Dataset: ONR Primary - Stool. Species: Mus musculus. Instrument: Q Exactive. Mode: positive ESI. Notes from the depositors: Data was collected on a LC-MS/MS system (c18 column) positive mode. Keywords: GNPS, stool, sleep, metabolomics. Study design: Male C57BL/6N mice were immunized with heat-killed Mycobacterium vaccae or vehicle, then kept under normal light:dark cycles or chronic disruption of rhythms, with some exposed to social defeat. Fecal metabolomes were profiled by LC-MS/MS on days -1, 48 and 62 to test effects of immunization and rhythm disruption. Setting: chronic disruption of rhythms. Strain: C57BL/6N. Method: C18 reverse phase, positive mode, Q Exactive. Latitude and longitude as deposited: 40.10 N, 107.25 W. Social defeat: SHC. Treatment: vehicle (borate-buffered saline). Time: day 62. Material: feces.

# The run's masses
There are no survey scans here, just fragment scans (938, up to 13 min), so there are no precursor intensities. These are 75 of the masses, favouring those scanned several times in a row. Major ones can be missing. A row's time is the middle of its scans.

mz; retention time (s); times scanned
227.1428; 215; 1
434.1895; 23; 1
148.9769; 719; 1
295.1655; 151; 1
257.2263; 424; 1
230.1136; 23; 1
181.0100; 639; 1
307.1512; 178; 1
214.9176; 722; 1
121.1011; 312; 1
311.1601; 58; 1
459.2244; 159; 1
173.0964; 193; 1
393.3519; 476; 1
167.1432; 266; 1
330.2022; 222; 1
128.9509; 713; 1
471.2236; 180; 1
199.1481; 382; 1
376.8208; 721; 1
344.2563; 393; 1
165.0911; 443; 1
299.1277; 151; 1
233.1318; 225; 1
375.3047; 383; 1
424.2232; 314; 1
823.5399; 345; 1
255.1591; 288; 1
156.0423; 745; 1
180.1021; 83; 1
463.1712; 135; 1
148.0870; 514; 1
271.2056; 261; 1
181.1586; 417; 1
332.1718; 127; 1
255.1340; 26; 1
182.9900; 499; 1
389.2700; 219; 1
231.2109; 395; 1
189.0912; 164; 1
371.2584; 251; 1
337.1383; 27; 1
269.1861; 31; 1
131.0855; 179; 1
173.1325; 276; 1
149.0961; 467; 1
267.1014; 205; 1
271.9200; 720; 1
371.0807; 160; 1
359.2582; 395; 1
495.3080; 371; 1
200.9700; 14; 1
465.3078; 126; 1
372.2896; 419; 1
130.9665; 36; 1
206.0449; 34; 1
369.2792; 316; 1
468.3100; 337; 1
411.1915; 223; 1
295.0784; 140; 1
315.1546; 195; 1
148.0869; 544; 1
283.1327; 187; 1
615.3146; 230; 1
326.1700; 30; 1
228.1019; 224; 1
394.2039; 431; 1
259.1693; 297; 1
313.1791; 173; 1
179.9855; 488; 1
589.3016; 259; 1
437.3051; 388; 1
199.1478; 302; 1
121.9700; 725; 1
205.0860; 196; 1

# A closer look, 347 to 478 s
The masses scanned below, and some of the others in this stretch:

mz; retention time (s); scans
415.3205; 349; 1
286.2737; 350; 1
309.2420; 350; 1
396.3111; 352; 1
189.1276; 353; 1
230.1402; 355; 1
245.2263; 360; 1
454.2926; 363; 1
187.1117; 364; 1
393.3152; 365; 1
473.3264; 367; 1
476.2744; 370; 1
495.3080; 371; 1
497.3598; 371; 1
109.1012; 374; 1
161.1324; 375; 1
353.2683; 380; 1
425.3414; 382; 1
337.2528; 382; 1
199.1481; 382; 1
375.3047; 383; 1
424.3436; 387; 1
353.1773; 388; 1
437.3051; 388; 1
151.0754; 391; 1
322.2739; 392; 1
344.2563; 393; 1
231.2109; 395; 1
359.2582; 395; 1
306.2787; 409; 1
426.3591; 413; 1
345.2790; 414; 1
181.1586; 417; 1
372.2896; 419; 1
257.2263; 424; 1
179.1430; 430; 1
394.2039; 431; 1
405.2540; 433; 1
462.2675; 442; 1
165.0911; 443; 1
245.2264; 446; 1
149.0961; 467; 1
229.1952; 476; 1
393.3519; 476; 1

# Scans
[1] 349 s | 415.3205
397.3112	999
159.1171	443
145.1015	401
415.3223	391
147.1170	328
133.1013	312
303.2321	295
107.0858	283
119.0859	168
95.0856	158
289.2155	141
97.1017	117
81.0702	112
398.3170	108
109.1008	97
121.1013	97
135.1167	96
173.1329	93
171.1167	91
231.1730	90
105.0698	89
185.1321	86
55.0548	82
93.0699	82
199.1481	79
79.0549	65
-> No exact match. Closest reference: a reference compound, CC(CCCC(CO)C(=O)O)C1CCC2C3C(O)CC4CC(O)CCC4(C)C3CC(O)C12C ([M+H-2H2O]+ 431.3156), shifted by -15.9949 (-O). That gives C27H43O3+. Treat the relationship as a lead only.
Annotated peaks:
  95.0856 C7H11+
  105.0698 C8H9+
  107.0858 C8H11+
  109.1008 C8H13+
  119.0859 C9H11+
  121.1013 C9H13+
  133.1013 C10H13+
  135.1167 C10H15+
  145.1015 C11H13+
  147.1170 C11H15+
  159.1171 C12H15+
  171.1167 C13H15+
  173.1329 C13H17+
  185.1321 C14H17+
  199.1481 C15H19+
  289.2155 C19H29O2+
  303.2321 C20H31O2+
  397.3112 C27H41O2+ loss of H2O
  415.3223 C27H43O3+ precursor

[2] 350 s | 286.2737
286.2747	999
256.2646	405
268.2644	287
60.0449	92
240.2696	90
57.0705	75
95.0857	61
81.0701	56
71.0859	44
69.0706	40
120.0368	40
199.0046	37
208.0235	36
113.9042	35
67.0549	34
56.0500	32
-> Likely formula C17H35NO2 ([M+H]+, ion C17H36NO2+). (p = 0.72).
Annotated peaks:
  56.0500 C3H6N+
  57.0705 C4H9+
  60.0449 C2H6NO+
  67.0549 C5H7+
  69.0706 C5H9+
  71.0859 C5H11+
  81.0701 C6H9+
  95.0857 C7H11+
  240.2696 C16H34N+ loss of CH2O2
  256.2646 C16H34NO+ loss of CH2O
  268.2644 C17H34NO+ loss of H2O
  286.2747 C17H36NO2+ precursor
Ranked candidates for C17H35NO2 [M+H]+:
  14% 3-dehydro-15-methylhexadecasphinganine, CC(C)CCCCCCCCCCCC(=O)C(N)CO
  4% 2-amino-1-hydroxyheptadecan-3-one, CCCCCCCCCCCCCCC(=O)C(N)CO
  82% not listed

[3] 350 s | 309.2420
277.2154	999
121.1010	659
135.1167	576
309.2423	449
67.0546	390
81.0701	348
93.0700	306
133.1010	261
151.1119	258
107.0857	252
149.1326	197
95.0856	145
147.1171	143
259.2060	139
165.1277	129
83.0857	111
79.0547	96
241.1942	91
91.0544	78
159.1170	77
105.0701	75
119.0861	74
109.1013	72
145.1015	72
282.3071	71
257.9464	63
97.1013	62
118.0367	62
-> Composition C19H33O3+; not identified further. (p = 1.00).
Annotated peaks:
  67.0546 C5H7+
  79.0547 C6H7+
  81.0701 C6H9+
  83.0857 C6H11+
  91.0544 C7H7+
  93.0700 C7H9+
  95.0856 C7H11+
  97.1013 C7H13+
  105.0701 C8H9+
  107.0857 C8H11+
  109.1013 C8H13+
  119.0861 C9H11+
  121.1010 C9H13+
  133.1010 C10H13+
  135.1167 C10H15+
  145.1015 C11H13+
  147.1171 C11H15+
  149.1326 C11H17+
  151.1119 C10H15O+
  159.1170 C12H15+
  165.1277 C11H17O+
  259.2060 C18H27O+
  277.2154 C18H29O2+ loss of CH4O
  309.2423 C19H33O3+ precursor

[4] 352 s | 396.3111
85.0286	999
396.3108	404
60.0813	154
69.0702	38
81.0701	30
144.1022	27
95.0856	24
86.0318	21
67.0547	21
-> Composition C23H42NO4+; not identified further. (p = 1.00).
Annotated peaks:
  60.0813 C3H10N+
  85.0286 C4H5O2+
  396.3108 C23H42NO4+ precursor

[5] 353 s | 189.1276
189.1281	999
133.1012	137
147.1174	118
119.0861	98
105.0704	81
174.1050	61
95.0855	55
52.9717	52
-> Composition C13H17O+; not identified further. (p = 1.00).
Annotated peaks:
  95.0855 C7H11+ loss of C6H6O
  105.0704 C8H9+ loss of C5H8O
  119.0861 C9H11+ loss of C4H6O
  133.1012 C10H13+ loss of C3H4O
  147.1174 C11H15+ loss of C2H2O
  174.1050 C12H14O+•
  189.1281 C13H17O+ precursor

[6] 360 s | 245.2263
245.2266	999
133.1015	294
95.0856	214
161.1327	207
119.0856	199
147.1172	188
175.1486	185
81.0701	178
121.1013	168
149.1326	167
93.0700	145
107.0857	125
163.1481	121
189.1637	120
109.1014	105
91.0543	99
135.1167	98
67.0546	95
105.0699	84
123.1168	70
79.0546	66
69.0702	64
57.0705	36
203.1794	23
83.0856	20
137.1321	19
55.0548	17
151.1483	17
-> Composition C18H29+; not identified further. (p = 1.00).
Annotated peaks:
  55.0548 C4H7+
  57.0705 C4H9+
  67.0546 C5H7+
  69.0702 C5H9+
  79.0546 C6H7+
  81.0701 C6H9+
  83.0856 C6H11+
  91.0543 C7H7+
  93.0700 C7H9+
  95.0856 C7H11+
  105.0699 C8H9+
  107.0857 C8H11+
  109.1014 C8H13+
  119.0856 C9H11+
  121.1013 C9H13+
  123.1168 C9H15+
  133.1015 C10H13+
  135.1167 C10H15+
  137.1321 C10H17+
  147.1172 C11H15+ loss of C7H14
  149.1326 C11H17+ loss of C7H12
  151.1483 C11H19+ loss of C7H10
  161.1327 C12H17+ loss of C6H12
  163.1481 C12H19+ loss of C6H10
  175.1486 C13H19+ loss of C5H10
  189.1637 C14H21+ loss of C4H8
  203.1794 C15H23+ loss of C3H6
  245.2266 C18H29+ precursor

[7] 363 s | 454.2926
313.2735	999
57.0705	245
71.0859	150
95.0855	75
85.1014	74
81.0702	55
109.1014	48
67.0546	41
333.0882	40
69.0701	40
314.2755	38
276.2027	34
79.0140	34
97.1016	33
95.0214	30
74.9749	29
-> Lipid: LPE 16:0 (C21H44NO7P, [M+H]+).
Annotated peaks:
  57.0705 C4H9+
  67.0546 C5H7+
  71.0859 C5H11+
  81.0702 C6H9+
  85.1014 C6H13+
  95.0855 C7H11+
  109.1014 C8H13+
  313.2735 C19H37O3+

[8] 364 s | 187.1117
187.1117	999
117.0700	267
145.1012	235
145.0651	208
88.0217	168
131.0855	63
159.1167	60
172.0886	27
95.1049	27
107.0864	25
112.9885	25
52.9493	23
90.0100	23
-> Composition C13H15O+; not identified further. (p = 0.99).
Annotated peaks:
  107.0864 C8H11+ loss of C5H4O
  117.0700 C9H9+ loss of C4H6O
  131.0855 C10H11+ loss of C3H4O
  145.0651 C10H9O+ loss of C3H6
  145.1012 C11H13+ loss of C2H2O
  159.1167 C12H15+ loss of CO
  172.0886 C12H12O+•
  187.1117 C13H15O+ precursor

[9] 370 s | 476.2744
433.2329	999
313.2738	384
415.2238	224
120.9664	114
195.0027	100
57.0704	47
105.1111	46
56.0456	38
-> C21H44NO7P, seen as [M+Na]+: LPE 16:0. (lysophosphatidylethanolamine).
Annotated peaks:
  195.0027 C3H9NaO6P+
  313.2738 C19H37O3+
  415.2238 C19H37NaO6P+ loss of C2H7NO
  433.2329 C19H39NaO7P+ loss of C2H5N

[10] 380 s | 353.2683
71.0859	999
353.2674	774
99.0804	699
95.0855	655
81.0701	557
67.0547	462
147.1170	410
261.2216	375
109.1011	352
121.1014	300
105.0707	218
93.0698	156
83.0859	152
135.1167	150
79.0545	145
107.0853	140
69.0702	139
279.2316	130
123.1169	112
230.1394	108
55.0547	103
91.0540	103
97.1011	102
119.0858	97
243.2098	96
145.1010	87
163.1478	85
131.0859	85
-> Composition C21H37O4+; not identified further. (p = 1.00).
Annotated peaks:
  55.0547 C4H7+
  67.0547 C5H7+
  69.0702 C5H9+
  71.0859 C5H11+
  79.0545 C6H7+
  81.0701 C6H9+
  83.0859 C6H11+
  91.0540 C7H7+
  93.0698 C7H9+
  95.0855 C7H11+
  97.1011 C7H13+
  99.0804 C6H11O+
  105.0707 C8H9+
  107.0853 C8H11+
  109.1011 C8H13+
  119.0858 C9H11+
  121.1014 C9H13+
  123.1169 C9H15+
  131.0859 C10H11+
  135.1167 C10H15+
  145.1010 C11H13+
  147.1170 C11H15+
  163.1478 C12H19+
  261.2216 C18H29O+ loss of C3H8O3
  279.2316 C18H31O2+ loss of C3H6O2
  353.2674 C21H37O4+ precursor

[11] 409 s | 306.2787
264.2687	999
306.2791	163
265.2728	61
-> Tentative composition C20H36NO+. (p = 0.74).
Annotated peaks:
  264.2687 C18H34N+ loss of C2H2O
  306.2791 C20H36NO+ precursor

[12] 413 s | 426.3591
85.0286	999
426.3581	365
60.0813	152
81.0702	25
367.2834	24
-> [M+H]+ of CAR 18:1, C25H47NO4 (rule-based lipid annotation).
Annotated peaks:
  60.0813 C3H10N+
  85.0286 C4H5O2+
  426.3581 C25H48NO4+ precursor

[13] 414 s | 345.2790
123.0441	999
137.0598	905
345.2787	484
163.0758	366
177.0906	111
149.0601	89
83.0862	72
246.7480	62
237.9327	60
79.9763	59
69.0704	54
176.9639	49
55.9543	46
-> Composition C23H37O2+; not identified further. (p = 1.00).
Annotated peaks:
  69.0704 C5H9+
  83.0862 C6H11+
  123.0441 C7H7O2+
  137.0598 C8H9O2+
  149.0601 C9H9O2+
  163.0758 C10H11O2+
  177.0906 C11H13O2+
  345.2787 C23H37O2+ precursor

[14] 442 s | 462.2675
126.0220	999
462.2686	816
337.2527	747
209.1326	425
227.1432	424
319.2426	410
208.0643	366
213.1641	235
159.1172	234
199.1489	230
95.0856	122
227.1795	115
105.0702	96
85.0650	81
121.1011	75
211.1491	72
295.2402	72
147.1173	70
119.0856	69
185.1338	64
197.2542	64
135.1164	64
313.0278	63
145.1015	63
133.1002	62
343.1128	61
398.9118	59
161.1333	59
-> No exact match. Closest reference: taurohyocholic acid, CC(CCC(=O)NCCS(=O)(=O)O)C1CCC2C3C(O)C(O)C4CC(O)CCC4(C)C3CCC12C ([M+H-2H2O]+ 480.2778), shifted by -18.0106 (-H2O). That gives C26H40NO4S+. The scaffold is a hypothesis.
Annotated peaks:
  85.0650 C5H9O+
  95.0856 C7H11+
  105.0702 C8H9+
  119.0856 C9H11+
  121.1011 C9H13+
  126.0220 C2H8NO3S+
  135.1164 C10H15+
  145.1015 C11H13+
  147.1173 C11H15+
  159.1172 C12H15+
  161.1333 C12H17+
  199.1489 C15H19+
  208.0643 C7H14NO4S+
  209.1326 C16H17+
  213.1641 C16H21+
  227.1432 C16H19O+
  227.1795 C17H23+
  319.2426 C24H31+
  337.2527 C24H33O+
  462.2686 C26H40NO4S+ precursor

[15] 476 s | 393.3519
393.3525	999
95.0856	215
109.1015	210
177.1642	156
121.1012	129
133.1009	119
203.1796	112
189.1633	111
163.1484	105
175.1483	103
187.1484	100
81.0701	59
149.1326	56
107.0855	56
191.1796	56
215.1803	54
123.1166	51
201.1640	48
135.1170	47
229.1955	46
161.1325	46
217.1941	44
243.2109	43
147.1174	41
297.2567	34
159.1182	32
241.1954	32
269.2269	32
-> Composition C29H45+; not identified further. (p = 1.00).
Annotated peaks:
  81.0701 C6H9+
  95.0856 C7H11+
  107.0855 C8H11+
  109.1015 C8H13+
  121.1012 C9H13+
  123.1166 C9H15+
  133.1009 C10H13+
  135.1170 C10H15+
  147.1174 C11H15+
  149.1326 C11H17+
  161.1325 C12H17+
  163.1484 C12H19+
  175.1483 C13H19+
  177.1642 C13H21+
  187.1484 C14H19+
  189.1633 C14H21+
  191.1796 C14H23+
  201.1640 C15H21+
  203.1796 C15H23+
  215.1803 C16H23+
  229.1955 C17H25+
  241.1954 C18H25+
  243.2109 C18H27+
  269.2269 C20H29+
  297.2567 C22H33+ loss of C7H12
  393.3525 C29H45+ precursor

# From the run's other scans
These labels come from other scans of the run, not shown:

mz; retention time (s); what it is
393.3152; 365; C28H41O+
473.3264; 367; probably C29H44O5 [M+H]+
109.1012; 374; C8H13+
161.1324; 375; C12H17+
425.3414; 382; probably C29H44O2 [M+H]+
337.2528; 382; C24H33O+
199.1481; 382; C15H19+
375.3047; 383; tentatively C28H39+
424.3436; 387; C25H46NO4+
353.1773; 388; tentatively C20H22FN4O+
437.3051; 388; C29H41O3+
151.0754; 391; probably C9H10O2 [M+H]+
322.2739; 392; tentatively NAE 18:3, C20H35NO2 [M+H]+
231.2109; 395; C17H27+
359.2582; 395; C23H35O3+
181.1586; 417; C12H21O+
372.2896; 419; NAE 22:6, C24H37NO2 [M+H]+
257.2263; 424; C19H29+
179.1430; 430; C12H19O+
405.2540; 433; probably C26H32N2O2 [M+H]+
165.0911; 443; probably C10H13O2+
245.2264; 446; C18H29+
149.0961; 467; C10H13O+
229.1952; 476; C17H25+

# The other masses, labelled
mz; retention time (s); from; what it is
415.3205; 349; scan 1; C27H43O3+
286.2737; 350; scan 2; probably C17H35NO2 [M+H]+
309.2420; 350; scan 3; C19H33O3+
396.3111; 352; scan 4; C23H42NO4+
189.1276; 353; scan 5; C13H17O+
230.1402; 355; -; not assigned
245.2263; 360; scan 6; C18H29+
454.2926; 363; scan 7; LPE 16:0, C21H44NO7P [M+H]+
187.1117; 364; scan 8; C13H15O+
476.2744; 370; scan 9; putatively LPE 16:0, C21H44NO7P [M+Na]+
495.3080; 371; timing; probably [M+Na]+ of the molecule that gives 473.3264 (C29H44O5)
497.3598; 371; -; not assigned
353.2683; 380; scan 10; C21H37O4+
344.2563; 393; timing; probably [M+Na]+ of the molecule that gives 322.2739 (tentatively NAE 18:3)
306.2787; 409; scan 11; tentatively C20H36NO+
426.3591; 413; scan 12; CAR 18:1, C25H47NO4 [M+H]+
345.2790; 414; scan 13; C23H37O2+
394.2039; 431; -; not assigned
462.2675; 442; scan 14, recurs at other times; C26H40NO4S+ (perhaps background, or a peak's tail)
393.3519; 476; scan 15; C29H45+

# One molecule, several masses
- At 367 s, 2 masses probably come from one molecule, C29H44O5: 473.3264 [M+H]+ and 495.3080 [M+Na]+.
- At 392 s, 2 masses probably come from one molecule, tentatively NAE 18:3 (C20H35NO2): 322.2739 [M+H]+ and 344.2563 [M+Na]+.